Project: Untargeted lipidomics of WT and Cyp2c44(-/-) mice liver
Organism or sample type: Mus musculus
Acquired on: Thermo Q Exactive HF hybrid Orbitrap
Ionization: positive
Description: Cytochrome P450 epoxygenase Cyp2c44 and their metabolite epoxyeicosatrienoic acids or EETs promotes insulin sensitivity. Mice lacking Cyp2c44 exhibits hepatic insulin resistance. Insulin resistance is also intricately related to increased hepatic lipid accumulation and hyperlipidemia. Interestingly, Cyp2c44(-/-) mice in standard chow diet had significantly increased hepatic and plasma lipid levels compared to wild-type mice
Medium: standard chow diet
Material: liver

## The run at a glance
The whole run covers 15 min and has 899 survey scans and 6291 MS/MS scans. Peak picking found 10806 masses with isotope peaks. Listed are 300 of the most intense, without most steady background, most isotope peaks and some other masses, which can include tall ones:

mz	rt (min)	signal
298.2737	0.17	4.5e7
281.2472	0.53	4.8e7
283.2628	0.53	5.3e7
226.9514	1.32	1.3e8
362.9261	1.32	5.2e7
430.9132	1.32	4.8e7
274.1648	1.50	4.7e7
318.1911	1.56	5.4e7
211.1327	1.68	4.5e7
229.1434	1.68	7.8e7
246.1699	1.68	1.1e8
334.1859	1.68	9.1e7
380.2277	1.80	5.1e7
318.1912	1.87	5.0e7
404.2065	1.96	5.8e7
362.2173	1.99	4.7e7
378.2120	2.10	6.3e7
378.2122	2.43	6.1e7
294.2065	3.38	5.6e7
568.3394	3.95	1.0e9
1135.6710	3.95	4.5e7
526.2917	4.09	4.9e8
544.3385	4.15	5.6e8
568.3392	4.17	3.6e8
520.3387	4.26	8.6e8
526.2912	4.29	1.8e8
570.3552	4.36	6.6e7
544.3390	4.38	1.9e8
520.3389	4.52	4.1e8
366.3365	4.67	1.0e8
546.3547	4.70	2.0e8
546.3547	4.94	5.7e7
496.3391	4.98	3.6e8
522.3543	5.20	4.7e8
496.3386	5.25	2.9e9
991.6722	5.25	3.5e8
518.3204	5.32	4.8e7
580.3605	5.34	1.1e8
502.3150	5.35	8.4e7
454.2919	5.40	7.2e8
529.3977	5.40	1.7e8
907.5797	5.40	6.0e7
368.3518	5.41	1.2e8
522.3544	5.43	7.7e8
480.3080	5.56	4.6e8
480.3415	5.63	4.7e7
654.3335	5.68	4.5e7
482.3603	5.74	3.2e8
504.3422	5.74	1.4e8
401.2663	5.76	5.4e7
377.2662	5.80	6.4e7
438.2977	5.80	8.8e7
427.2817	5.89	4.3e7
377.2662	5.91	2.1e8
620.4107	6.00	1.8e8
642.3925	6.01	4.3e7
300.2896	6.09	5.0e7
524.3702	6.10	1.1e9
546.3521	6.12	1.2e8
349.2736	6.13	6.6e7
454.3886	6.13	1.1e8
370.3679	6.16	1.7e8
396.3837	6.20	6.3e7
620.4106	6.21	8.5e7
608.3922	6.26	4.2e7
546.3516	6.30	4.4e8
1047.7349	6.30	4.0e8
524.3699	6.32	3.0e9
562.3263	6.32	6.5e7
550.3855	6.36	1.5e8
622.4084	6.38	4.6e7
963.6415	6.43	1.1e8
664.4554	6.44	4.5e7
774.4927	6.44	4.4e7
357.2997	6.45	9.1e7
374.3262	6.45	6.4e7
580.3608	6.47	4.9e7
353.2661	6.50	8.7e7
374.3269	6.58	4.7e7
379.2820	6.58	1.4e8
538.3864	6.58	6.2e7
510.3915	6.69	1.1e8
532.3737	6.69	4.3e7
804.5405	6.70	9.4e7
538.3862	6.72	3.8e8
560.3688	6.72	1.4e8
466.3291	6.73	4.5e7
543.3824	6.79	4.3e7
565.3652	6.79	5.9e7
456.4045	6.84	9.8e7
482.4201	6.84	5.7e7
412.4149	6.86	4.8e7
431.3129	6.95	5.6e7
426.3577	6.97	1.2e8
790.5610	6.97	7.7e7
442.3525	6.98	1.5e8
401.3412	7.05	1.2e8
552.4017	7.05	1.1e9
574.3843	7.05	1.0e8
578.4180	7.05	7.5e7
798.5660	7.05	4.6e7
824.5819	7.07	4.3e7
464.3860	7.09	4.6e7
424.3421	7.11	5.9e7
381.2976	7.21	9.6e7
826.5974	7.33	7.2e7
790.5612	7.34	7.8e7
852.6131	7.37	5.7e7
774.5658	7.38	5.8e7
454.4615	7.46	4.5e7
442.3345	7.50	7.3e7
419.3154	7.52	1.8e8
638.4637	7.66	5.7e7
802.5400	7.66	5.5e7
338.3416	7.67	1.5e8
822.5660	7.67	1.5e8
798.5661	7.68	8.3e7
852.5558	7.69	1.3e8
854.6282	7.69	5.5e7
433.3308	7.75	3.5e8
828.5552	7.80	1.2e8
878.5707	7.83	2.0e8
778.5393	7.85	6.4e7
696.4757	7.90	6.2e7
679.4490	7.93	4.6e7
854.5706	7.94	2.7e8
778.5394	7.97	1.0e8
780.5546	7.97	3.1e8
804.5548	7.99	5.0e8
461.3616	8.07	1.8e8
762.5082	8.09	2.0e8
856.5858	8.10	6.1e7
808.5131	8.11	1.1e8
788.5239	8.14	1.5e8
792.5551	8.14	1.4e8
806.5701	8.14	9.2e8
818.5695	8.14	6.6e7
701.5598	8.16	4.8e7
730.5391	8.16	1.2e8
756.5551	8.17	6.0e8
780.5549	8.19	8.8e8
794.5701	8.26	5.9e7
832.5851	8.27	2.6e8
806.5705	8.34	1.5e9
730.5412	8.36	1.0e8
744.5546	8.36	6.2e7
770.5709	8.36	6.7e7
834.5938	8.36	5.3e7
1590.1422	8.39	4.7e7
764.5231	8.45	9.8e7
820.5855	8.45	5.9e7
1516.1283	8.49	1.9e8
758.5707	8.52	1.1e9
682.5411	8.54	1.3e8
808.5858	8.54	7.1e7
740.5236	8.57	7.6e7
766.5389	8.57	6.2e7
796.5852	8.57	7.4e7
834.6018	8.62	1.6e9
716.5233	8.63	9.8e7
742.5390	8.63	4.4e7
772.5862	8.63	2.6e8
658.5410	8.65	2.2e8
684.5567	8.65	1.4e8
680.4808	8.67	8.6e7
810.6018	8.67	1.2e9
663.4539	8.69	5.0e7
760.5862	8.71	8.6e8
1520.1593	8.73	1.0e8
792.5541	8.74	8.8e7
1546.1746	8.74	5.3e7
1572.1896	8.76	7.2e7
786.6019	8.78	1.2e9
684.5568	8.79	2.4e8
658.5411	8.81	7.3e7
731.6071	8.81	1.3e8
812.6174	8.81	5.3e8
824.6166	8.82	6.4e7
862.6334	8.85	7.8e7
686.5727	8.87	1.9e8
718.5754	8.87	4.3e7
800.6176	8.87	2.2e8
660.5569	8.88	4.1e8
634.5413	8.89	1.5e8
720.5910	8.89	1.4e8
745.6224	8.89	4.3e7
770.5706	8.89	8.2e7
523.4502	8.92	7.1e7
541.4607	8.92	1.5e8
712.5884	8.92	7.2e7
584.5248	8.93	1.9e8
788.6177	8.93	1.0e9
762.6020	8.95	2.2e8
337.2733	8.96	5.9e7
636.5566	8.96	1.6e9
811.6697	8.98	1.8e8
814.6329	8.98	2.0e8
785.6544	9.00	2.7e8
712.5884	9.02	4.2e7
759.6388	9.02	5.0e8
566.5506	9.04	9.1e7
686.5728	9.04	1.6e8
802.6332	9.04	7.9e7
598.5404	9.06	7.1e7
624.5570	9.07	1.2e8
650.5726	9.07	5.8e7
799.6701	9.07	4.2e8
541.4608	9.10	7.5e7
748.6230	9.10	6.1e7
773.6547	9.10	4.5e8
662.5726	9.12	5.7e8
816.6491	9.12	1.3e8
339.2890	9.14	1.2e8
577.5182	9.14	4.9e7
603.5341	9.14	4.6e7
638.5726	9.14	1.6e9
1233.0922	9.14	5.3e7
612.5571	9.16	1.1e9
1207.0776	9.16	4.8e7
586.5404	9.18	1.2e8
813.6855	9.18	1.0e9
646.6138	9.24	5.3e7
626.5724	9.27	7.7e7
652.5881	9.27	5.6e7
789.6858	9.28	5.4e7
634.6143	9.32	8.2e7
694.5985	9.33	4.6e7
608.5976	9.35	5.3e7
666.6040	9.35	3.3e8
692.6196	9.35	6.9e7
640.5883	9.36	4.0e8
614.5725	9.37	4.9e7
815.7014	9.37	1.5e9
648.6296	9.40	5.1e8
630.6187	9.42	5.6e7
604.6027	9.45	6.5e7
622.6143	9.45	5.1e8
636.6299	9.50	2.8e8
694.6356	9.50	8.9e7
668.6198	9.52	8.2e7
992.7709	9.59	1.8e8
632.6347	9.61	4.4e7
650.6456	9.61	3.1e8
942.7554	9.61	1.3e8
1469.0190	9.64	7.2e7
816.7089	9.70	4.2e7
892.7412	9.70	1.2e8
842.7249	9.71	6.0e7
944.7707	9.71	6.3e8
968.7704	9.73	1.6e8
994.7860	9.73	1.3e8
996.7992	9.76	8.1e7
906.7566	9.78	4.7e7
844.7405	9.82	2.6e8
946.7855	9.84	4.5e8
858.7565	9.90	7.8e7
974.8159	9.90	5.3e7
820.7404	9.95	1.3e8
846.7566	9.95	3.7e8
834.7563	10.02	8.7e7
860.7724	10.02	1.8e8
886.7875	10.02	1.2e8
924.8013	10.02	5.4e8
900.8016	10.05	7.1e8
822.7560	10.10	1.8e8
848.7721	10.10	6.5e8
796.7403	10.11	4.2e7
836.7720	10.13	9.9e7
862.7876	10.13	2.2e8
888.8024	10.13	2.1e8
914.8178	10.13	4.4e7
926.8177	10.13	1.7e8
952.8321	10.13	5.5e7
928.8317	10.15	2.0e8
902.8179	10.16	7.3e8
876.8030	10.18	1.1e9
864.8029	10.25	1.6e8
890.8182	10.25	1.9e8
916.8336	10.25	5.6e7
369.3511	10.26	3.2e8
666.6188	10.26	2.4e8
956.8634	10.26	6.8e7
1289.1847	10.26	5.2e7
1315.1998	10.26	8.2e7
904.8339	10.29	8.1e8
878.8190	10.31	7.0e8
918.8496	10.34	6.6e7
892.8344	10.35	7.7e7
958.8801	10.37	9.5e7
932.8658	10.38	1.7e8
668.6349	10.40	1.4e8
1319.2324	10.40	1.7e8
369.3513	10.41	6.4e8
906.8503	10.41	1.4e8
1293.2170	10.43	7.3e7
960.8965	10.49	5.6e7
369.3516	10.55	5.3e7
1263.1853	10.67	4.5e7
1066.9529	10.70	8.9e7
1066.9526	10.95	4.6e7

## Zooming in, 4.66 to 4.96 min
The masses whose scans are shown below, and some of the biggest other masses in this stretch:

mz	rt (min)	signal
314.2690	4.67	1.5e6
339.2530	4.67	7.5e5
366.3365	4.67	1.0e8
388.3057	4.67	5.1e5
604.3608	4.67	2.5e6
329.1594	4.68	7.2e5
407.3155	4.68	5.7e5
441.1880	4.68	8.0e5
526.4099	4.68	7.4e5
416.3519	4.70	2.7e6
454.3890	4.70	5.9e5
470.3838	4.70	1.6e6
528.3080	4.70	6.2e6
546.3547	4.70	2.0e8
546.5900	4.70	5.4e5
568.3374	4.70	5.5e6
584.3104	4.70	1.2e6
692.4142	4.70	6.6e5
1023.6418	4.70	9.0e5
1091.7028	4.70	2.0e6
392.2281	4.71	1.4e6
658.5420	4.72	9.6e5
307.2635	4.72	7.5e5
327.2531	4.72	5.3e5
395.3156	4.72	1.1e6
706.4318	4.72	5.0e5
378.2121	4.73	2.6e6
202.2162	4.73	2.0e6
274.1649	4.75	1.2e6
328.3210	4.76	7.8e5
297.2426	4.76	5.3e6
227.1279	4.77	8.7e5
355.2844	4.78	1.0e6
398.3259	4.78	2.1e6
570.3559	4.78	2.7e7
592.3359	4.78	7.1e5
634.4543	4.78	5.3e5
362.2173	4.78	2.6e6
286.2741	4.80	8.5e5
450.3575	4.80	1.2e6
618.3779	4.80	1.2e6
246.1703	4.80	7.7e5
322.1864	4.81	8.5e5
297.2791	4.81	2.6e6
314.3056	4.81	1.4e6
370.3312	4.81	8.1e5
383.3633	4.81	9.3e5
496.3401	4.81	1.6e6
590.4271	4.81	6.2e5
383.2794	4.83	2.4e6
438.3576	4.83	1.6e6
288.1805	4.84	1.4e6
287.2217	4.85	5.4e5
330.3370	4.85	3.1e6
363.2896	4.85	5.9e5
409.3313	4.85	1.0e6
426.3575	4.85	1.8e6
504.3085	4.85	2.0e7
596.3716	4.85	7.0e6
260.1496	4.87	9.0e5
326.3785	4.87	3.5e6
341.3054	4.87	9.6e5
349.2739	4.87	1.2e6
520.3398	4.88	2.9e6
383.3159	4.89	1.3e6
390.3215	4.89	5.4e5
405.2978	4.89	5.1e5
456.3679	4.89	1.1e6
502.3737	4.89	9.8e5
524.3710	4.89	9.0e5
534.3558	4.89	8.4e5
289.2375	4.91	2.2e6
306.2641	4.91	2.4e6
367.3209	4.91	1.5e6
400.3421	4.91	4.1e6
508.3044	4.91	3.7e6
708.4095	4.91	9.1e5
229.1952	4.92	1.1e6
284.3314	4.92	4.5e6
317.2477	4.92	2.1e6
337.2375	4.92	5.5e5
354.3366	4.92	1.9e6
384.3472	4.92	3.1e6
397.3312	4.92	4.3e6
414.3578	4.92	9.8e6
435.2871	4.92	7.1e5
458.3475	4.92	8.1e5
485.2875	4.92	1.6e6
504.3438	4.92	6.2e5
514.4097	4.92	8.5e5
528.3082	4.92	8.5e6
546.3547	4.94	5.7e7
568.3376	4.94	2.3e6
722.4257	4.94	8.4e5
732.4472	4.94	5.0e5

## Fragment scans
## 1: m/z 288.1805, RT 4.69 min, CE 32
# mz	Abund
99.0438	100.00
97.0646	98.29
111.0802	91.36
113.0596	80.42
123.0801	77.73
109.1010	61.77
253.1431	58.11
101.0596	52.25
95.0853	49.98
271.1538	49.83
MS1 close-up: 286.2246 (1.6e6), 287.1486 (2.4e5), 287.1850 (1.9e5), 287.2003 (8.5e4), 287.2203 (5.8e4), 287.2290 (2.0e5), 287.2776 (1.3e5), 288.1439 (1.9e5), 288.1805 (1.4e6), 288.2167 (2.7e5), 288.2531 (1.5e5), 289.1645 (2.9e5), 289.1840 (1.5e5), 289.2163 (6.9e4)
Tentative composition C14H26NO5+. (p = 0.89).
Assigned peaks: 271.1538 C14H23O5+ (loss of NH3) | 253.1431 C14H21O4+ (loss of H2O + NH3) | 113.0596 C6H9O2+ | 111.0802 C7H11O+ | 109.1010 C8H13+ | 101.0596 C5H9O2+ | 99.0438 C5H7O2+ | 97.0646 C6H9O+ | 95.0853 C7H11+

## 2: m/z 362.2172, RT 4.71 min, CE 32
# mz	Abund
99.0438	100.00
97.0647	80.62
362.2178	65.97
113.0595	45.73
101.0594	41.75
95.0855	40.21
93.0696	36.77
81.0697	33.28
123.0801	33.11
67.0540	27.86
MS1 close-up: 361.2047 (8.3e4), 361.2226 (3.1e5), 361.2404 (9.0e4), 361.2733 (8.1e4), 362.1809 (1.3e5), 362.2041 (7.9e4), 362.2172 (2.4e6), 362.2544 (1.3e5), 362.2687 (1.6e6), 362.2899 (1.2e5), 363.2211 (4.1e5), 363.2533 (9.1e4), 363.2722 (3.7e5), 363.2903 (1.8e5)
Tentative composition C17H32NO7+. (p = 0.80).
Assigned peaks: 362.2178 C17H32NO7+ (precursor) | 113.0595 C6H9O2+ | 101.0594 C5H9O2+ | 99.0438 C5H7O2+ | 97.0647 C6H9O+ | 95.0855 C7H11+ | 93.0696 C7H9+ | 81.0697 C6H9+ | 67.0540 C5H7+

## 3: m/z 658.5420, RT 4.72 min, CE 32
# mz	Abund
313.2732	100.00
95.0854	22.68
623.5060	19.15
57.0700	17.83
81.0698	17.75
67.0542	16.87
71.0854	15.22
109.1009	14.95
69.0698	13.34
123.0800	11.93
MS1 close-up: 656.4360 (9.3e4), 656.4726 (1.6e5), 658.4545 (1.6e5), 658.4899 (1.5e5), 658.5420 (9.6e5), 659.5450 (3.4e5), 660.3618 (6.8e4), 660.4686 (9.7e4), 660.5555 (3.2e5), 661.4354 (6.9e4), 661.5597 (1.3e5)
DG 16:0_22:6, C41H68O5, [M+NH4]+; diacylglycerol by its class-specific fragments.
Assigned peaks: 623.5060 C41H67O4+ (loss of H2O + NH3) | 313.2732 C19H37O3+ | 109.1009 C8H13+ | 95.0854 C7H11+ | 81.0698 C6H9+ | 71.0854 C5H11+ | 69.0698 C5H9+ | 67.0542 C5H7+ | 57.0700 C4H9+

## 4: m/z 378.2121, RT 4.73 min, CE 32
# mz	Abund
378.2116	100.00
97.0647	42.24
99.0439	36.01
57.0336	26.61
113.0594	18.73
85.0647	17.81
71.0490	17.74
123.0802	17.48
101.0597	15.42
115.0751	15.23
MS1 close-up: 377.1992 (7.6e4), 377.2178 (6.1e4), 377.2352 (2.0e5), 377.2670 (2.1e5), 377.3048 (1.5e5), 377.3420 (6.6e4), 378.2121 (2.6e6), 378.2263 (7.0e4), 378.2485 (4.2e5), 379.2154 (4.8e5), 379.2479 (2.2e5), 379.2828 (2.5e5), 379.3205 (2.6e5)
Composition C17H32NO8+; not identified further. (p = 0.91).
Ranked candidates for C17H28O8 [M+NH4]+: 12% C(OCC(COCC1CO1)(COCC1CO1)COCC1CO1)C1CO1 | 88% other
Assigned peaks: 378.2116 C17H32NO8+ (precursor) | 115.0751 C6H11O2+ | 113.0594 C6H9O2+ | 101.0597 C5H9O2+ | 99.0439 C5H7O2+ | 97.0647 C6H9O+ | 85.0647 C5H9O+ | 71.0490 C4H7O+ | 57.0336 C3H5O+

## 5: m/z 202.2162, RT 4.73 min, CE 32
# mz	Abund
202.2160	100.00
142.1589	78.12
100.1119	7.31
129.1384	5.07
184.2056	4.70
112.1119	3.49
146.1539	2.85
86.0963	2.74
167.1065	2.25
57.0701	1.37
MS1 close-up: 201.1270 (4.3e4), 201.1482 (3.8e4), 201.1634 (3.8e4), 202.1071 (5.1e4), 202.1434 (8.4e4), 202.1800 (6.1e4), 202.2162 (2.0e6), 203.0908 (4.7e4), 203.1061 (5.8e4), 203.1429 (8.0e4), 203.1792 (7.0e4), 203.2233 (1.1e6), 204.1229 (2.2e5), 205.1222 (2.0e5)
C12H28NO+; most likely C12H27NO as [M+H]+. No structure assigned. (p = 0.97).
Ranked candidates for C12H27NO [M+H]+: 16% 4-(dibutylamino)butan-2-ol, CCCCN(CCCC)CCC(C)O (in silico) | 84% other
Assigned peaks: 202.2160 C12H28NO+ (precursor) | 184.2056 C12H26N+ (loss of H2O) | 142.1589 C9H20N+ (loss of C3H8O) | 100.1119 C6H14N+

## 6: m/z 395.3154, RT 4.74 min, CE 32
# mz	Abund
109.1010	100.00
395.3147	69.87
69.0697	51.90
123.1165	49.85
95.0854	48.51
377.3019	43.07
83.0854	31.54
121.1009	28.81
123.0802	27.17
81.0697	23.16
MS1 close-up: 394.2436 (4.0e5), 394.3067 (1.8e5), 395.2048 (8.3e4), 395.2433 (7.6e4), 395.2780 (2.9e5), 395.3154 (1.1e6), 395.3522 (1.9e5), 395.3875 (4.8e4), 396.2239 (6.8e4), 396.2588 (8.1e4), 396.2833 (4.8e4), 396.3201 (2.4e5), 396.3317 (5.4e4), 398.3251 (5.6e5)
Composition C24H43O4+; not identified further. (p = 0.98).
Assigned peaks: 395.3147 C24H43O4+ (precursor) | 377.3019 C24H41O3+ (loss of H2O) | 109.1010 C8H13+ | 95.0854 C7H11+ | 83.0854 C6H11+ | 81.0697 C6H9+ | 69.0697 C5H9+

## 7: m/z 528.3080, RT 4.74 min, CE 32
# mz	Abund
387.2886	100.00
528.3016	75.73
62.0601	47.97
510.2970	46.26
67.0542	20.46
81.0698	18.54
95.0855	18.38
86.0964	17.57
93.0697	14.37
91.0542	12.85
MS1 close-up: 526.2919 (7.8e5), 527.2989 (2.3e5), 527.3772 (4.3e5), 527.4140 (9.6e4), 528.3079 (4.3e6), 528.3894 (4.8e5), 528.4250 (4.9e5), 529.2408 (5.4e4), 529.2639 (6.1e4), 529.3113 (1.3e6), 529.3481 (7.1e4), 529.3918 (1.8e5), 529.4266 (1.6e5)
Fragments are those of a lysophosphatidylethanolamine. Mass fits LPE 22:5, C27H46NO7P, as [M+H]+. The chain is known only by its carbons and double bonds.
Assigned peaks: 528.3016 C27H47NO7P+ (precursor) | 510.2970 C27H45NO6P+ (loss of H2O) | 387.2886 C25H39O3+ | 95.0855 C7H11+ | 93.0697 C7H9+ | 91.0542 C7H7+ | 81.0698 C6H9+ | 67.0542 C5H7+ | 62.0601 C2H8NO+

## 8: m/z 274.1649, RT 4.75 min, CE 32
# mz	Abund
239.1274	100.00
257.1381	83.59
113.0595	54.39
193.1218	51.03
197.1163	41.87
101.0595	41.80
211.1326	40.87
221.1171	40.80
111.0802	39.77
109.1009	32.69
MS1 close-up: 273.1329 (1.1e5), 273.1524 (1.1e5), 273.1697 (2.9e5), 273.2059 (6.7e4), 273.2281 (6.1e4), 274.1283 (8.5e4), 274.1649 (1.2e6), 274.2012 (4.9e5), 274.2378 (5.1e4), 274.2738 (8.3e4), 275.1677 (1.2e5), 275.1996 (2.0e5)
Composition C13H24NO5+; not identified further. (p = 1.00).
Assigned peaks: 257.1381 C13H21O5+ (loss of NH3) | 239.1274 C13H19O4+ (loss of H2O + NH3) | 221.1171 C13H17O3+ (loss of 2 H2O + NH3) | 211.1326 C12H19O3+ (loss of CH5NO2) | 197.1163 C11H17O3+ (loss of C2H7NO2) | 193.1218 C12H17O2+ | 113.0595 C6H9O2+ | 111.0802 C7H11O+ | 109.1009 C8H13+ | 101.0595 C5H9O2+

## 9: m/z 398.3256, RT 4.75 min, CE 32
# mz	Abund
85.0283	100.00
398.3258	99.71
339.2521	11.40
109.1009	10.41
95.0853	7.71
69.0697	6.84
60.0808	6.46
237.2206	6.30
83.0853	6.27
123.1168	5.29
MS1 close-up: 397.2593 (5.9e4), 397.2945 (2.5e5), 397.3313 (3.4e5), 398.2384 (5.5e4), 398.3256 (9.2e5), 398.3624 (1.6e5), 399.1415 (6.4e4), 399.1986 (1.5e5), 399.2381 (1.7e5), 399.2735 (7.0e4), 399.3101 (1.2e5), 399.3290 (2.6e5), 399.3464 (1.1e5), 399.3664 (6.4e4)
acylcarnitine; CAR 16:1; C23H43NO4; [M+H]+.
Assigned peaks: 398.3258 C23H44NO4+ (precursor) | 339.2521 C20H35O4+ (loss of C3H9N) | 237.2206 C16H29O+ | 109.1009 C8H13+ | 95.0853 C7H11+ | 85.0283 C4H5O2+ | 83.0853 C6H11+ | 69.0697 C5H9+ | 60.0808 C3H10N+

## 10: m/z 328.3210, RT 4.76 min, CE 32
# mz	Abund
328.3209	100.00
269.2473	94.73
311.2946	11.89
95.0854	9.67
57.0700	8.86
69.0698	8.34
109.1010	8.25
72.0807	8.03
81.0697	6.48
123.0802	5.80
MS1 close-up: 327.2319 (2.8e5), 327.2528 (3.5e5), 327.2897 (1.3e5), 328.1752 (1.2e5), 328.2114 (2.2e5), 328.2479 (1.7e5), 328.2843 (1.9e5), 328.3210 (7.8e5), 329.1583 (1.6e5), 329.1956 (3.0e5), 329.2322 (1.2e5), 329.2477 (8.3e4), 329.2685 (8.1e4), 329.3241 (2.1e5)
Tentative composition C20H42NO2+. (p = 0.89) The spectrum may be mixed.
Assigned peaks: 328.3209 C20H42NO2+ (precursor) | 311.2946 C20H39O2+ (loss of NH3) | 269.2473 C17H33O2+ (loss of C3H9N) | 109.1010 C8H13+ | 95.0854 C7H11+ | 81.0697 C6H9+ | 72.0807 C4H10N+ | 69.0698 C5H9+ | 57.0700 C4H9+

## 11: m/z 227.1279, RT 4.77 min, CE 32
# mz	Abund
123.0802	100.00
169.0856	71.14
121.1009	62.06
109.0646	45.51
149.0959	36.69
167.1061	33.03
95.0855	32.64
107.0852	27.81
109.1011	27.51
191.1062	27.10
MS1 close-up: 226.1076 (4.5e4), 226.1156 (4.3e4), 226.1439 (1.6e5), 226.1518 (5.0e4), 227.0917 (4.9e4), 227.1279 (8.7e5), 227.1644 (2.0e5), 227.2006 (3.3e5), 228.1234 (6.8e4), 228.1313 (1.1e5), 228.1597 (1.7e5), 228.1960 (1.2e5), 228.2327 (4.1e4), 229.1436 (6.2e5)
Composition C12H19O4+; not identified further. (p = 0.99).
Assigned peaks: 191.1062 C12H15O2+ (loss of 2 H2O) | 169.0856 C9H13O3+ (loss of C3H6O) | 167.1061 C10H15O2+ (loss of C2H4O2) | 149.0959 C10H13O+ (loss of C2H6O3) | 109.1011 C8H13+ | 109.0646 C7H9O+ | 107.0852 C8H11+ | 95.0855 C7H11+

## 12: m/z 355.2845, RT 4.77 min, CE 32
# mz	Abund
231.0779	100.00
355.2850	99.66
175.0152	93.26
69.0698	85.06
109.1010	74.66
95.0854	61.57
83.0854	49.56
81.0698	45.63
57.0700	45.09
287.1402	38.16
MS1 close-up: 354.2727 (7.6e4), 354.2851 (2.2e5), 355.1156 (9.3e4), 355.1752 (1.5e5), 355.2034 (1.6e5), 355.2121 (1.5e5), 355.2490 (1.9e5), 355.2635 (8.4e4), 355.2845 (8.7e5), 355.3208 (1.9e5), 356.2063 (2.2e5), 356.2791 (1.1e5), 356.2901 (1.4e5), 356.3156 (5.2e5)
C21H39O4+; most likely C21H38O4 as [M+H]+. No structure assigned. (p = 0.82) The spectrum may be mixed.
Assigned peaks: 355.2850 C21H39O4+ (precursor) | 109.1010 C8H13+ | 95.0854 C7H11+ | 83.0854 C6H11+ | 81.0698 C6H9+ | 69.0698 C5H9+ | 57.0700 C4H9+

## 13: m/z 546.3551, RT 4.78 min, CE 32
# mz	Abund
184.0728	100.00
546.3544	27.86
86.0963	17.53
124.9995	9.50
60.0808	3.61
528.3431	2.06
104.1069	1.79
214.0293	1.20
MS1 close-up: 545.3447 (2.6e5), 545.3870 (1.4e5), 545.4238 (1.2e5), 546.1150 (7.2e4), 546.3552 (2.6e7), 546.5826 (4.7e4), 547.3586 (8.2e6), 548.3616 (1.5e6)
C28H53NO7P+; most likely C28H52NO7P as [M+H]+. No structure assigned. (p = 0.76).
Assigned peaks: 546.3544 C28H53NO7P+ (precursor) | 184.0728 C5H15NO4P+ | 124.9995 C2H6O4P+ | 86.0963 C5H12N+

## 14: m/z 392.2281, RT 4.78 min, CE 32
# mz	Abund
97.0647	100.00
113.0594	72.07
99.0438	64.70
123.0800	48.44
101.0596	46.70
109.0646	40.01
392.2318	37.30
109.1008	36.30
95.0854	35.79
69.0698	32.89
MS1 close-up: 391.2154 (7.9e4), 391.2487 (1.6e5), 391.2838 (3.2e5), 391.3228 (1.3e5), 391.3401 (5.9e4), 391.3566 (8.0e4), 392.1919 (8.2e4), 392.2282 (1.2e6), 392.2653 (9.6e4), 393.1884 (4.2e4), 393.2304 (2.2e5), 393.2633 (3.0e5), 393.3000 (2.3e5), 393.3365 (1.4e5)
C18H34NO8+; most likely C18H30O8 as [M+NH4]+. No structure assigned. (p = 0.96).
Assigned peaks: 392.2318 C18H34NO8+ (precursor) | 113.0594 C6H9O2+ | 109.1008 C8H13+ | 109.0646 C7H9O+ | 101.0596 C5H9O2+ | 99.0438 C5H7O2+ | 97.0647 C6H9O+ | 95.0854 C7H11+ | 69.0698 C5H9+

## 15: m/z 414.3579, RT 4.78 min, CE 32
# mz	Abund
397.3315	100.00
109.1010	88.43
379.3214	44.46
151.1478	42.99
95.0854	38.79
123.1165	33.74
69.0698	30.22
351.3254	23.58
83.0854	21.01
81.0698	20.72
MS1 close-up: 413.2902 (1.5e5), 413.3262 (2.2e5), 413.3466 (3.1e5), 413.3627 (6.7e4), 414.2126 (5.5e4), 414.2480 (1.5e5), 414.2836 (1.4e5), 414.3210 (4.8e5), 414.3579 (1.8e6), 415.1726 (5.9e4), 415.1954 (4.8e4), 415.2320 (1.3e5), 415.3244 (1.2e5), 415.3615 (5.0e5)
Composition C24H48NO4+; not identified further. (p = 0.99).
Assigned peaks: 397.3315 C24H45O4+ (loss of NH3) | 379.3214 C24H43O3+ (loss of H2O + NH3) | 351.3254 C23H43O2+ (loss of CH5NO2) | 151.1478 C11H19+ | 109.1010 C8H13+ | 95.0854 C7H11+ | 83.0854 C6H11+ | 81.0698 C6H9+ | 69.0698 C5H9+

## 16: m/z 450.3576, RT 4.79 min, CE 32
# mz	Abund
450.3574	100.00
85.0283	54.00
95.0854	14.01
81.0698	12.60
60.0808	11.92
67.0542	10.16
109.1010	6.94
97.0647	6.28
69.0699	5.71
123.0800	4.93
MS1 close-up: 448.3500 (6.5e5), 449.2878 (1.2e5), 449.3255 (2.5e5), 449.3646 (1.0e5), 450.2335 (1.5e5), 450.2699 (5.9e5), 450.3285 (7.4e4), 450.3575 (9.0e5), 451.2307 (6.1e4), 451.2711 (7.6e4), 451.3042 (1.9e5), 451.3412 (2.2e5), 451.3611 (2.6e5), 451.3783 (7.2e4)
acylcarnitine; CAR 20:3; C27H47NO4; [M+H]+.
Assigned peaks: 450.3574 C27H48NO4+ (precursor) | 109.1010 C8H13+ | 97.0647 C6H9O+ | 95.0854 C7H11+ | 85.0283 C4H5O2+ | 81.0698 C6H9+ | 69.0699 C5H9+ | 67.0542 C5H7+ | 60.0808 C3H10N+

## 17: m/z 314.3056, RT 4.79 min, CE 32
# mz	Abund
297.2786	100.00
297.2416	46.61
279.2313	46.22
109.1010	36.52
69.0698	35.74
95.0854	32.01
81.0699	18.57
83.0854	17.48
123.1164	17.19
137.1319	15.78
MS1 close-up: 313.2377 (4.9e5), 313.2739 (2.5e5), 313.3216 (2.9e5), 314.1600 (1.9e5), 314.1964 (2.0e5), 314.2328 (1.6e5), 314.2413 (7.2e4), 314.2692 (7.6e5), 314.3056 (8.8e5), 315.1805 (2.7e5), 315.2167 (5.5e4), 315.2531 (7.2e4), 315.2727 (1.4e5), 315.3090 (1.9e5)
Composition C19H40NO2+; not identified further. (p = 0.99).
Assigned peaks: 297.2786 C19H37O2+ (loss of NH3) | 137.1319 C10H17+ | 109.1010 C8H13+ | 95.0854 C7H11+ | 83.0854 C6H11+ | 81.0699 C6H9+ | 69.0698 C5H9+

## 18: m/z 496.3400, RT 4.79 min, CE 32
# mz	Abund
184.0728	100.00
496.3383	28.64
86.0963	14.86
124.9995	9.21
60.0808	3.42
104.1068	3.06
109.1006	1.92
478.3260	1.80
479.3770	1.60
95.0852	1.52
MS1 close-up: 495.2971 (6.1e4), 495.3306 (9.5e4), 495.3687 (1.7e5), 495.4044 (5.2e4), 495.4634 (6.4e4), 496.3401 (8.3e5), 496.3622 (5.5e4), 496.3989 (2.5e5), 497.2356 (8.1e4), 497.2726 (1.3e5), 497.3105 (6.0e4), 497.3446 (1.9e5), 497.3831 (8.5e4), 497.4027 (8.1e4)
Level 3: LPC 16:0 | C24H50NO7P | [M+H]+. The spectrum gives chain length, not branching or attachment site.
Assigned peaks: 496.3383 C24H51NO7P+ (precursor) | 184.0728 C5H15NO4P+ | 124.9995 C2H6O4P+ | 86.0963 C5H12N+

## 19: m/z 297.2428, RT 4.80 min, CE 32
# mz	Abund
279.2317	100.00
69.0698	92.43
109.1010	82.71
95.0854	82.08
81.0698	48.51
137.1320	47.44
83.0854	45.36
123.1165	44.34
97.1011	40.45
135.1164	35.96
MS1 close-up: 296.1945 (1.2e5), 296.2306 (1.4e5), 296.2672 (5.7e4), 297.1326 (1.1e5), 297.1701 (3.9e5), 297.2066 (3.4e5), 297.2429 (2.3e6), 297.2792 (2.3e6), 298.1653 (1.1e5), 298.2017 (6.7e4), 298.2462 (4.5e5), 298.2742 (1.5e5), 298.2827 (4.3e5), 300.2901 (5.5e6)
Composition C18H33O3+; not identified further. (p = 1.00).
Assigned peaks: 279.2317 C18H31O2+ (loss of H2O) | 137.1320 C10H17+ | 135.1164 C10H15+ | 109.1010 C8H13+ | 97.1011 C7H13+ | 95.0854 C7H11+ | 83.0854 C6H11+ | 81.0698 C6H9+ | 69.0698 C5H9+

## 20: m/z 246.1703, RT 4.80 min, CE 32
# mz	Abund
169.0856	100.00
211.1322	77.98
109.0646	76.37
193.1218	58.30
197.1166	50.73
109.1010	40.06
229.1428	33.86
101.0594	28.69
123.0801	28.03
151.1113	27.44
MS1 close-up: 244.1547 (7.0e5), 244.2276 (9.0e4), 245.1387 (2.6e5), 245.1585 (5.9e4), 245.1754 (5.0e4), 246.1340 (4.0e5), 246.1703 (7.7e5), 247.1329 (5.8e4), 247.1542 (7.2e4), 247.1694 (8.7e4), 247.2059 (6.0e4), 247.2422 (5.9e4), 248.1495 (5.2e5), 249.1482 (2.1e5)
Composition C12H24NO4+; not identified further. (p = 1.00).
Assigned peaks: 229.1428 C12H21O4+ (loss of NH3) | 211.1322 C12H19O3+ (loss of H2O + NH3) | 197.1166 C11H17O3+ | 193.1218 C12H17O2+ (loss of 2 H2O + NH3) | 169.0856 C9H13O3+ | 151.1113 C10H15O+ | 109.1010 C8H13+ | 109.0646 C7H9O+ | 101.0594 C5H9O2+

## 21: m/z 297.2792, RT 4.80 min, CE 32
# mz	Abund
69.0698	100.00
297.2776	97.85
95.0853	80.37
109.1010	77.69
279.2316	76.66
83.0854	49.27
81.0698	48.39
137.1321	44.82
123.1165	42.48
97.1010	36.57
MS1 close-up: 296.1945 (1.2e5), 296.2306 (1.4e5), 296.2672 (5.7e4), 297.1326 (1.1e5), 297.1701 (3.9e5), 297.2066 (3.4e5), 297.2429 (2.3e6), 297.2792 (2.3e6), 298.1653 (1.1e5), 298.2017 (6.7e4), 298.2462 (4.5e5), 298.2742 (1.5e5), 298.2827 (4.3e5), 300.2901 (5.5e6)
Composition C19H37O2+; not identified further. (p = 1.00).
Assigned peaks: 297.2776 C19H37O2+ (precursor) | 137.1321 C10H17+ | 109.1010 C8H13+ | 97.1010 C7H13+ | 95.0853 C7H11+ | 83.0854 C6H11+ | 81.0698 C6H9+ | 69.0698 C5H9+

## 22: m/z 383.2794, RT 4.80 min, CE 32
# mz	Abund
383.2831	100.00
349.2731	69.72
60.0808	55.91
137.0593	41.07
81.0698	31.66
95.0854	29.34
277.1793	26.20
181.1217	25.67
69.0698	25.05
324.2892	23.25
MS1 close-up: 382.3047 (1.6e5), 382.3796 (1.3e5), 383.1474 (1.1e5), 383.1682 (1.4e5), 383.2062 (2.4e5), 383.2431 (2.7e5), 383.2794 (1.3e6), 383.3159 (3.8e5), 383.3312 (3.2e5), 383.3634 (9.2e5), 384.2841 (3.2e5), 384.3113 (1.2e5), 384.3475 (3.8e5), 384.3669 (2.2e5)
By mass alone: 95.0854 C7H11+, 81.0698 C6H9+, 69.0698 C5H9+, 60.0808 C3H10N+. The spectrum may be mixed.

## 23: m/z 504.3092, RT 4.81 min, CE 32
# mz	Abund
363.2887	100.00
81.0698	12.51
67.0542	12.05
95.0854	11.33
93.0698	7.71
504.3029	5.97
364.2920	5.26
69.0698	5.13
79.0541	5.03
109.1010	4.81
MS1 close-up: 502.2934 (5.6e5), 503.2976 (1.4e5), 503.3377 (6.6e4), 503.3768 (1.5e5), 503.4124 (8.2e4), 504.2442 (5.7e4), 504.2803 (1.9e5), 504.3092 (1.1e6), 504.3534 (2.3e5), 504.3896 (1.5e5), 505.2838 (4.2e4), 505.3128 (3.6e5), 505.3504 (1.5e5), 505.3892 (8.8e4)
lysophosphatidylethanolamine; LPE 20:3; C25H46NO7P; [M+H]+. The chain is known only by its carbons and double bonds.
Assigned peaks: 504.3029 C25H47NO7P+ (precursor) | 363.2887 C23H39O3+ | 109.1010 C8H13+ | 95.0854 C7H11+ | 93.0698 C7H9+ | 81.0698 C6H9+ | 79.0541 C6H7+ | 69.0698 C5H9+ | 67.0542 C5H7+

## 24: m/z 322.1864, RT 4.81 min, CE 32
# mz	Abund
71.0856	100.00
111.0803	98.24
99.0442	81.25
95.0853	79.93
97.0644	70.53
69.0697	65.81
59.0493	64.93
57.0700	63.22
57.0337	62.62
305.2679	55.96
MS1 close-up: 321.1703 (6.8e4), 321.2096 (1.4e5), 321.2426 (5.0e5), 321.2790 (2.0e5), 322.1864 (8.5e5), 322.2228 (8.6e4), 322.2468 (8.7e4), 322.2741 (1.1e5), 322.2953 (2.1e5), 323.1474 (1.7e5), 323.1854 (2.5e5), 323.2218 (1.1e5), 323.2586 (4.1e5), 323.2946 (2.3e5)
C14H28NO7+; most likely C14H24O7 as [M+NH4]+. No structure assigned. (p = 0.91).
Assigned peaks: 111.0803 C7H11O+ | 99.0442 C5H7O2+ | 97.0644 C6H9O+ | 95.0853 C7H11+ | 71.0856 C5H11+ | 69.0697 C5H9+ | 59.0493 C3H7O+ | 57.0700 C4H9+ | 57.0337 C3H5O+

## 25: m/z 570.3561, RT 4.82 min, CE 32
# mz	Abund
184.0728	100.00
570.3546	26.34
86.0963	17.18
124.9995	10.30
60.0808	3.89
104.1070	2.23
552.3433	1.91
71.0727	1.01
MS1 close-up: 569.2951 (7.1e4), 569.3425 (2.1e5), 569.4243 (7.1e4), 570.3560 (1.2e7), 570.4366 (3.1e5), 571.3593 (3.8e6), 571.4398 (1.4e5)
Level 3: LPC 22:5 | C30H52NO7P | [M+H]+.
Assigned peaks: 570.3546 C30H53NO7P+ (precursor) | 184.0728 C5H15NO4P+ | 124.9995 C2H6O4P+ | 86.0963 C5H12N+

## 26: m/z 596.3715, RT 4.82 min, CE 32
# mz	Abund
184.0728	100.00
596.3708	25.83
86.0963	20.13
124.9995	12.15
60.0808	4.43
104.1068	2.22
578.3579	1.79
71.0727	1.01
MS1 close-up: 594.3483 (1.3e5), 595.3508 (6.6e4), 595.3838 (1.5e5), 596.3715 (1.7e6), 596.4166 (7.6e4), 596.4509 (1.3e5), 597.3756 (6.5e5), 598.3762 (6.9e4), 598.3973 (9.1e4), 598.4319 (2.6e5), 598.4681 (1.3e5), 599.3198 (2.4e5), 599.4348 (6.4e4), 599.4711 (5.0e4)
lysophosphatidylcholine; LPC 24:6; C32H54NO7P; [M+H]+. The chain is known only by its carbons and double bonds.
Assigned peaks: 596.3708 C32H55NO7P+ (precursor) | 184.0728 C5H15NO4P+ | 124.9995 C2H6O4P+ | 86.0963 C5H12N+ | 60.0808 C3H10N+

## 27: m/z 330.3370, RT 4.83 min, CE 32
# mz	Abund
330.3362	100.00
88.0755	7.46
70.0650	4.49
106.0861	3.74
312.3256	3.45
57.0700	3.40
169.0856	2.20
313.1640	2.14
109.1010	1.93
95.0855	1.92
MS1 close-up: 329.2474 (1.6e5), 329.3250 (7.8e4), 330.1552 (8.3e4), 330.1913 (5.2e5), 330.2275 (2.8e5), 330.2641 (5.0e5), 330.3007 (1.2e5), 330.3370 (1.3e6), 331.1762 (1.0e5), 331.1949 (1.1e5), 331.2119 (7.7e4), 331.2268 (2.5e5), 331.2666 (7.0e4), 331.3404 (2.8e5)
Composition C20H44NO2+; not identified further. (p = 1.00).
Assigned peaks: 330.3362 C20H44NO2+ (precursor) | 312.3256 C20H42NO+ (loss of H2O) | 109.1010 C8H13+ | 95.0855 C7H11+ | 57.0700 C4H9+

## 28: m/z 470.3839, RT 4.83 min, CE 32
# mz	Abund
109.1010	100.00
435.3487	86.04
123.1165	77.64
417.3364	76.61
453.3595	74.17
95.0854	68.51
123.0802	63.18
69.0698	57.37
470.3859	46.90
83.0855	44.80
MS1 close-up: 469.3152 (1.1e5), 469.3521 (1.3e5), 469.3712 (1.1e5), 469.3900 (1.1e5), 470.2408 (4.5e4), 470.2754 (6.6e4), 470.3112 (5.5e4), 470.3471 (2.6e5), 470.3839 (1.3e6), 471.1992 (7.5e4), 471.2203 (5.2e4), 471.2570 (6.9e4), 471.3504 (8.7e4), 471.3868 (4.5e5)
C27H52NO5+; most likely C27H48O5 as [M+NH4]+. No structure assigned. (p = 0.83).
Assigned peaks: 470.3859 C27H52NO5+ (precursor) | 453.3595 C27H49O5+ (loss of NH3) | 435.3487 C27H47O4+ (loss of H2O + NH3) | 417.3364 C27H45O3+ (loss of 2 H2O + NH3) | 109.1010 C8H13+ | 95.0854 C7H11+ | 83.0855 C6H11+ | 69.0698 C5H9+

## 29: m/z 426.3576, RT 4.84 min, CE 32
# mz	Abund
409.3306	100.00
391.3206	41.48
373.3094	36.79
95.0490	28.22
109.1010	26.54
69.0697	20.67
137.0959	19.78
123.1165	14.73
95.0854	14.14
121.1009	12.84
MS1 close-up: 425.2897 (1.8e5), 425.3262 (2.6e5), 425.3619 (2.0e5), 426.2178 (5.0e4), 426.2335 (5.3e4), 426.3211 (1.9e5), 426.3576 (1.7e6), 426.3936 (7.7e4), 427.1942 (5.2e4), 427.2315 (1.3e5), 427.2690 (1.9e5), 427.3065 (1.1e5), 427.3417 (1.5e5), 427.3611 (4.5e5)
Composition C25H48NO4+; not identified further. (p = 0.95).
Assigned peaks: 409.3306 C25H45O4+ (loss of NH3) | 391.3206 C25H43O3+ (loss of H2O + NH3) | 373.3094 C25H41O2+ (loss of 2 H2O + NH3) | 137.0959 C9H13O+ | 109.1010 C8H13+ | 95.0854 C7H11+ | 95.0490 C6H7O+ | 69.0697 C5H9+

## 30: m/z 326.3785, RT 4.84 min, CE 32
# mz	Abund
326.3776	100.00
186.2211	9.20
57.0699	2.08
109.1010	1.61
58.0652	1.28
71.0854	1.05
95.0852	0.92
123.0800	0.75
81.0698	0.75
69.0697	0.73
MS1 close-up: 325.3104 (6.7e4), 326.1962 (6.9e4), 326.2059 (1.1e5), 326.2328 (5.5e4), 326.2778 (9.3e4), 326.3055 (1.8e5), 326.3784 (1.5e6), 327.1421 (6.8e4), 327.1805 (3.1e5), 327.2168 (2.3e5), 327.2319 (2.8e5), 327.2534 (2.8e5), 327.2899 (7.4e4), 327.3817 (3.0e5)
Didecyl-dimethylammonium, CCCCCCCCCC[N+](C)(C)CCCCCCCCCC or a close isomer (C22H48N, [M]+). (p = 0.93).
Assigned peaks: 326.3776 C22H48N+ (precursor) | 186.2211 C12H28N+ | 71.0854 C5H11+ | 69.0697 C5H9+ | 58.0652 C3H8N+ | 57.0699 C4H9+

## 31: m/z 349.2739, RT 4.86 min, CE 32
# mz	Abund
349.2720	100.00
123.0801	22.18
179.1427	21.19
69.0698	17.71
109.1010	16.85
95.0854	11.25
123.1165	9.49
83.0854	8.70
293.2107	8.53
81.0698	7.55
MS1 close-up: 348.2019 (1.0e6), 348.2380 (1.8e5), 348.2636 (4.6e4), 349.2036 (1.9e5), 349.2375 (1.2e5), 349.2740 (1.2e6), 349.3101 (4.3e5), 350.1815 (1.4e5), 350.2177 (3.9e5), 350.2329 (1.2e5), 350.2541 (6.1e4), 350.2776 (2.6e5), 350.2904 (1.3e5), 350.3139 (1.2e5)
Composition C22H37O3+; not identified further. (p = 1.00).
Assigned peaks: 349.2720 C22H37O3+ (precursor) | 293.2107 C18H29O3+ (loss of C4H8) | 179.1427 C12H19O+ | 109.1010 C8H13+ | 95.0854 C7H11+ | 83.0854 C6H11+ | 81.0698 C6H9+ | 69.0698 C5H9+

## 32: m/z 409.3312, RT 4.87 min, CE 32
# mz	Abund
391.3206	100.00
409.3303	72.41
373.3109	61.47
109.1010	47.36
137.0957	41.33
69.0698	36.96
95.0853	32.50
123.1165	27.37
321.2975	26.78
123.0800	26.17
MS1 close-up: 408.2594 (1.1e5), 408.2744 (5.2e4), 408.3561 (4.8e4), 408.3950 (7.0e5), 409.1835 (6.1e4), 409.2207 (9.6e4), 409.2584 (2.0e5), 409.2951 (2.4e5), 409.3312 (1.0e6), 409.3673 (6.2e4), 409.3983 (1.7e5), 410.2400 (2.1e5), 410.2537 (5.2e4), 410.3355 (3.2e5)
Tentative composition C25H45O4+. (p = 0.51).
Assigned peaks: 409.3303 C25H45O4+ (precursor) | 391.3206 C25H43O3+ (loss of H2O) | 373.3109 C25H41O2+ (loss of 2 H2O) | 137.0957 C9H13O+ | 109.1010 C8H13+ | 95.0853 C7H11+ | 69.0698 C5H9+

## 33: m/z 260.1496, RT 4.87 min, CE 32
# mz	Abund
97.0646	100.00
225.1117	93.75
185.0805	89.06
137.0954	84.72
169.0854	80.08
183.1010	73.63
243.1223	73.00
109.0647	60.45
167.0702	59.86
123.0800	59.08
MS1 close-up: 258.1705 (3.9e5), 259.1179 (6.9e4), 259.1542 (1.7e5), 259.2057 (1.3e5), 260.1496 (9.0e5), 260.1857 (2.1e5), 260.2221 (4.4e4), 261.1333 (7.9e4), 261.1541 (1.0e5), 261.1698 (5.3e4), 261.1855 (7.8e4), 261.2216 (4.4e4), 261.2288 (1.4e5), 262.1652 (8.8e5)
Composition C12H22NO5+; not identified further. (p = 1.00).
Assigned peaks: 243.1223 C12H19O5+ (loss of NH3) | 225.1117 C12H17O4+ (loss of H2O + NH3) | 185.0805 C9H13O4+ (loss of C3H9NO) | 183.1010 C10H15O3+ (loss of C2H7NO2) | 169.0854 C9H13O3+ (loss of C3H9NO2) | 167.0702 C9H11O3+ | 137.0954 C9H13O+ | 109.0647 C7H9O+ | 97.0646 C6H9O+

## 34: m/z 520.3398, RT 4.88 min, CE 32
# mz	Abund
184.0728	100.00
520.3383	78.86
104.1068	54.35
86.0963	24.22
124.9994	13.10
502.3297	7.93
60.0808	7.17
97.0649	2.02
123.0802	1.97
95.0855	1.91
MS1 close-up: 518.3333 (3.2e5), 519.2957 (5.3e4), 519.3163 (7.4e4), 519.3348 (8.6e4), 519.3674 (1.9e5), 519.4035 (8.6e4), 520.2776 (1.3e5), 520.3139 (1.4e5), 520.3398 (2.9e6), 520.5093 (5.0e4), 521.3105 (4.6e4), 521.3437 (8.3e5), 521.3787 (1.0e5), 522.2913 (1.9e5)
lysophosphatidylcholine; LPC 18:2; C26H50NO7P; [M+H]+. Double-bond position and branching are not determined.
Assigned peaks: 520.3383 C26H51NO7P+ (precursor) | 502.3297 C26H49NO6P+ (loss of H2O) | 184.0728 C5H15NO4P+ | 124.9994 C2H6O4P+ | 104.1068 C5H14NO+ | 86.0963 C5H12N+ | 60.0808 C3H10N+

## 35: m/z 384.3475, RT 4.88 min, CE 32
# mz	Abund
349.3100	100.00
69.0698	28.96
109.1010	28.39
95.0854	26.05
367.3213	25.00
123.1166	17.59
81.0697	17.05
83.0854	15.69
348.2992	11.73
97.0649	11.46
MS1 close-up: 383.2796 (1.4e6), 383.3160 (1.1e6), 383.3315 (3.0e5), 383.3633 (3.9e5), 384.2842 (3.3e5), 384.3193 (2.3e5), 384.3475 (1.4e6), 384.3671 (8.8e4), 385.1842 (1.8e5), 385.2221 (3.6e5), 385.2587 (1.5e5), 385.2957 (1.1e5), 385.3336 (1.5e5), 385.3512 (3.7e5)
C23H46NO3+; most likely C23H42O3 as [M+NH4]+. No structure assigned. (p = 0.94).
Assigned peaks: 367.3213 C23H43O3+ (loss of NH3) | 349.3100 C23H41O2+ (loss of H2O + NH3) | 109.1010 C8H13+ | 97.0649 C6H9O+ | 95.0854 C7H11+ | 83.0854 C6H11+ | 81.0697 C6H9+ | 69.0698 C5H9+

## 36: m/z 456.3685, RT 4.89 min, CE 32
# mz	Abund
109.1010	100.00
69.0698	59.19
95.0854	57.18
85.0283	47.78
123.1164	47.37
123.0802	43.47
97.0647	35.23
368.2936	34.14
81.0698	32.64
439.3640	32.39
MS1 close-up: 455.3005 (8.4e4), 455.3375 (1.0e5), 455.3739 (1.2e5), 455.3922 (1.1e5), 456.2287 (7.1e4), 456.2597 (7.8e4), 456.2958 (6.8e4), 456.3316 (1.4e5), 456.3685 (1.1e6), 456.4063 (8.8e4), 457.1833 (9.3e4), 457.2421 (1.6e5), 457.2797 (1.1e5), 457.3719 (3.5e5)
[M+H]+ of CAR 19:1;O, C26H49NO5 (rule-based lipid annotation).
Assigned peaks: 368.2936 C25H38NO+ | 109.1010 C8H13+ | 97.0647 C6H9O+ | 95.0854 C7H11+ | 85.0283 C4H5O2+ | 81.0698 C6H9+ | 69.0698 C5H9+

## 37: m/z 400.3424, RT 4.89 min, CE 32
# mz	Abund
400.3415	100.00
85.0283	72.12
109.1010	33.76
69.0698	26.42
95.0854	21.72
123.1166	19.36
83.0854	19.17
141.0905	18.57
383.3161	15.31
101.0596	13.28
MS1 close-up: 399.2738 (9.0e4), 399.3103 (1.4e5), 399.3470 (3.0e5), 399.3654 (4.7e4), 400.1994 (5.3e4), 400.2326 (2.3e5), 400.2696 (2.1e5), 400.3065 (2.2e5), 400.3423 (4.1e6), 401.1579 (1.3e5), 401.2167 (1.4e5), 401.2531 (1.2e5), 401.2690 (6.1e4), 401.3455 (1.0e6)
Level 3: CAR 16:0 | C23H45NO4 | [M+H]+. Branching and the place of the chain on the backbone are not determined.
Assigned peaks: 400.3415 C23H46NO4+ (precursor) | 383.3161 C23H43O4+ (loss of NH3) | 141.0905 C8H13O2+ | 109.1010 C8H13+ | 101.0596 C5H9O2+ | 95.0854 C7H11+ | 85.0283 C4H5O2+ | 83.0854 C6H11+ | 69.0698 C5H9+

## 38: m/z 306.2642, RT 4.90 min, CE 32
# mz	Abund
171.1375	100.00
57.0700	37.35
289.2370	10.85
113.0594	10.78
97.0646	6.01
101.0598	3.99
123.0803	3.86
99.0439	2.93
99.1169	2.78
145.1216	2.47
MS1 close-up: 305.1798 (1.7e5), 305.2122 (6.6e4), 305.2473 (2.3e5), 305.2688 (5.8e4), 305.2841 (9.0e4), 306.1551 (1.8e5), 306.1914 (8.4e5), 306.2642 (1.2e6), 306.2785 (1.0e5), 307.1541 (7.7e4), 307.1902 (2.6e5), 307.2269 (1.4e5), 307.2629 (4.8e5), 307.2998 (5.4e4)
C16H36NO4+; most likely C16H32O4 as [M+NH4]+. No structure assigned. Some main peaks are unassigned, so the spectrum may be mixed. The spectrum may be mixed.

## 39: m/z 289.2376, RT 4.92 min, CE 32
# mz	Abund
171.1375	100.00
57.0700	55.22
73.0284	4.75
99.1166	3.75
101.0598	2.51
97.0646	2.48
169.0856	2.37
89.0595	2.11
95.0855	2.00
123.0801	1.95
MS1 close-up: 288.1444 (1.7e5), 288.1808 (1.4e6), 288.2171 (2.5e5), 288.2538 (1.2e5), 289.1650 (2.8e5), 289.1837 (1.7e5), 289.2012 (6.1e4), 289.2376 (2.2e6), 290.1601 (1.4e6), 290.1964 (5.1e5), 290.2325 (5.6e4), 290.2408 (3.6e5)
Appears at about the same time as scan 38, and together they fit one molecule, C16H32O4, as [M+NH4]+ there and [M+H]+ here. Tentatively 2-(2-butoxyethoxy)ethyl 2-ethylhexanoate, CCCCOCCOCCOC(=O)C(CC)CCCC (C16H32O4, [M+H]+). (p = 0.52).
Ranked candidates for C16H32O4 [M+H]+: 52% 2-(2-butoxyethoxy)ethyl 2-ethylhexanoate, CCCCOCCOCCOC(=O)C(CC)CCCC | 48% other
Assigned peaks: 171.1375 C10H19O2+ | 73.0284 C3H5O2+ | 57.0700 C4H9+

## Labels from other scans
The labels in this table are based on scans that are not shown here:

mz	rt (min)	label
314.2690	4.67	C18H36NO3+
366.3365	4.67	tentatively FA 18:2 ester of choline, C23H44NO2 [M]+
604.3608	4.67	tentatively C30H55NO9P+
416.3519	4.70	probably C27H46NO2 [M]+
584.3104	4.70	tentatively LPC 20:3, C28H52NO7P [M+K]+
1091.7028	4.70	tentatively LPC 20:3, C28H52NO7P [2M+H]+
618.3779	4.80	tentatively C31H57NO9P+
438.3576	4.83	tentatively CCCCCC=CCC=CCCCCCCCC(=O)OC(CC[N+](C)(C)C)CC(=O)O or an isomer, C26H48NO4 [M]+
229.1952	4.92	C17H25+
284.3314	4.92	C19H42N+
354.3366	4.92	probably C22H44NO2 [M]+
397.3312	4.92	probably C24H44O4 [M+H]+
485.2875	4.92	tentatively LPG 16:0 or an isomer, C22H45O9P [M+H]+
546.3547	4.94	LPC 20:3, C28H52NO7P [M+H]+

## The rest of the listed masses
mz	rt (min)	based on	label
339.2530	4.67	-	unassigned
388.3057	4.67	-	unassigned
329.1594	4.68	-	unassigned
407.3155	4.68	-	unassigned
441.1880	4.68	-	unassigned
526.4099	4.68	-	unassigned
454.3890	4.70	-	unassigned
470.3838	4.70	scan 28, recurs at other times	probably C27H48O5 [M+NH4]+ (perhaps background, or a peak's tail)
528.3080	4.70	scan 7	LPE 22:5, C27H46NO7P [M+H]+
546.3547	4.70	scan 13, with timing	probably [M+H]+ of the molecule that gives 584.3104 (tentatively LPC 20:3)
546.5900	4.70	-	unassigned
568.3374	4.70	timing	probably [M+Na]+ of the molecule that gives 584.3104 (tentatively LPC 20:3)
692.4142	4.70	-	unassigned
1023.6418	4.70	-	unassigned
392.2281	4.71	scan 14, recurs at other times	probably C18H30O8 [M+NH4]+ (perhaps background, or a peak's tail)
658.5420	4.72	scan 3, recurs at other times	DG 16:0_22:6, C41H68O5 [M+NH4]+ (perhaps background, or a peak's tail)
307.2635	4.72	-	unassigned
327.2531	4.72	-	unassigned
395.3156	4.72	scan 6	C24H43O4+
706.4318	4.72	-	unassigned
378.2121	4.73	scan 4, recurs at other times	C17H32NO8+ (perhaps background, or a peak's tail)
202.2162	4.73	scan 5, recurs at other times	probably C12H27NO [M+H]+ (perhaps background, or a peak's tail)
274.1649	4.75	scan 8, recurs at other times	C13H24NO5+ (perhaps background, or a peak's tail)
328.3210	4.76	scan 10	tentatively C20H42NO2+ (the spectrum may be mixed)
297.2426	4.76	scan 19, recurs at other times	C18H33O3+ (perhaps background, or a peak's tail)
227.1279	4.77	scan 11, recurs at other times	C12H19O4+ (perhaps background, or a peak's tail)
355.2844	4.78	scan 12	probably C21H38O4 [M+H]+ (the spectrum may be mixed)
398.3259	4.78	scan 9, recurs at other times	CAR 16:1, C23H43NO4 [M+H]+ (perhaps background, or a peak's tail)
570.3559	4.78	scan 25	LPC 22:5, C30H52NO7P [M+H]+
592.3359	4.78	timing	probably [M+Na]+ of the molecule that gives 570.3559 (LPC 22:5)
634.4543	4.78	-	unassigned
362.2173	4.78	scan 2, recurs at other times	tentatively C17H32NO7+ (perhaps background, or a peak's tail)
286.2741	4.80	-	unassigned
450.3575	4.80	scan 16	CAR 20:3, C27H47NO4 [M+H]+
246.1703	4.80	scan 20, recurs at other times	C12H24NO4+ (perhaps background, or a peak's tail)
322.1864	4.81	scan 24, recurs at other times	probably C14H24O7 [M+NH4]+ (perhaps background, or a peak's tail)
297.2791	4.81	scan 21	C19H37O2+
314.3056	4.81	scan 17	C19H40NO2+
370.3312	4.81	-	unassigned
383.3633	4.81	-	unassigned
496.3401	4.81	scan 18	LPC 16:0, C24H50NO7P [M+H]+
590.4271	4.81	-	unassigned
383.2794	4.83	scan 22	unassigned
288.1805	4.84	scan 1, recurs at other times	tentatively C14H26NO5+ (perhaps background, or a peak's tail)
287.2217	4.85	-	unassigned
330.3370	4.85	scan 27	C20H44NO2+
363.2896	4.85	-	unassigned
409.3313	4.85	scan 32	tentatively C25H45O4+
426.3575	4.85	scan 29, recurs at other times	C25H48NO4+ (perhaps background, or a peak's tail)
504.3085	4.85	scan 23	LPE 20:3, C25H46NO7P [M+H]+
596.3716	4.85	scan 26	LPC 24:6, C32H54NO7P [M+H]+
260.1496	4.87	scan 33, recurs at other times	C12H22NO5+ (perhaps background, or a peak's tail)
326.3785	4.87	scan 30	Didecyl-dimethylammonium or an isomer, C22H48N [M]+, usually a lab contaminant
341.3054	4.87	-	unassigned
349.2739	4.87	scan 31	C22H37O3+
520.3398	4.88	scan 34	LPC 18:2, C26H50NO7P [M+H]+
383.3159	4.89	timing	probably [M+H-NH3]+ of the molecule that gives 400.3421 (CAR 16:0)
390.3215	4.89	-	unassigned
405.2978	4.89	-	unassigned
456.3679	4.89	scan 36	CAR 19:1;O, C26H49NO5 [M+H]+
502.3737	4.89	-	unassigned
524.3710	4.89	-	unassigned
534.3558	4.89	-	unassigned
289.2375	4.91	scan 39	tentatively 2-(2-butoxyethoxy)ethyl 2-ethylhexanoate, C16H32O4 [M+H]+, usually a lab contaminant
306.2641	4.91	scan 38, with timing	probably [M+NH4]+ of the molecule that gives 289.2375 (tentatively 2-(2-butoxyethoxy)ethyl 2-ethylhexanoate), usually a lab contaminant
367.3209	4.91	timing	probably [M+H]+ of the molecule that gives 384.3472 (C23H42O3)
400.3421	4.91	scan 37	CAR 16:0, C23H45NO4 [M+H]+
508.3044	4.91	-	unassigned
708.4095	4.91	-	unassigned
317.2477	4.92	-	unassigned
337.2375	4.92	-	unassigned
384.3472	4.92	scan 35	probably C23H42O3 [M+NH4]+
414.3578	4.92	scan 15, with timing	probably [M+NH4]+ of the molecule that gives 397.3312 (C24H44O4)
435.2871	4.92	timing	probably [M+K]+ of the molecule that gives 397.3312 (C24H44O4)
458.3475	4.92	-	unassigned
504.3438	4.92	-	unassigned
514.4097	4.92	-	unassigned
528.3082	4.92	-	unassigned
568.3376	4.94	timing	probably [M+Na]+ of the molecule that gives 546.3547 (LPC 20:3)
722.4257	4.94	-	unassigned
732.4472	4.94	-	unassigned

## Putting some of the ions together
- At 4.70 min, 3 masses probably come from one molecule, tentatively LPC 20:3 (C28H52NO7P): 584.3104 [M+K]+, 546.3547 [M+H]+ and 568.3374 [M+Na]+.
- At 4.78 min, 2 masses probably come from one molecule, LPC 22:5 (C30H52NO7P): 570.3559 [M+H]+ and 592.3359 [M+Na]+.
- At 4.91 min, 2 masses probably come from one molecule, CAR 16:0 (C23H45NO4): 400.3421 [M+H]+ and 383.3159 [M+H-NH3]+.
- At 4.91 min, 2 masses probably come from one molecule, tentatively 2-(2-butoxyethoxy)ethyl 2-ethylhexanoate (C16H32O4), usually a lab contaminant: 289.2375 [M+H]+ and 306.2641 [M+NH4]+.
- At 4.92 min, 2 masses probably come from one molecule, C23H42O3: 384.3472 [M+NH4]+ and 367.3209 [M+H]+.
- At 4.92 min, 3 masses probably come from one molecule, C24H44O4: 397.3312 [M+H]+, 414.3578 [M+NH4]+ and 435.2871 [M+K]+.
- At 4.94 min, 2 masses probably come from one molecule, LPC 20:3 (C28H52NO7P): 546.3547 [M+H]+ and 568.3376 [M+Na]+.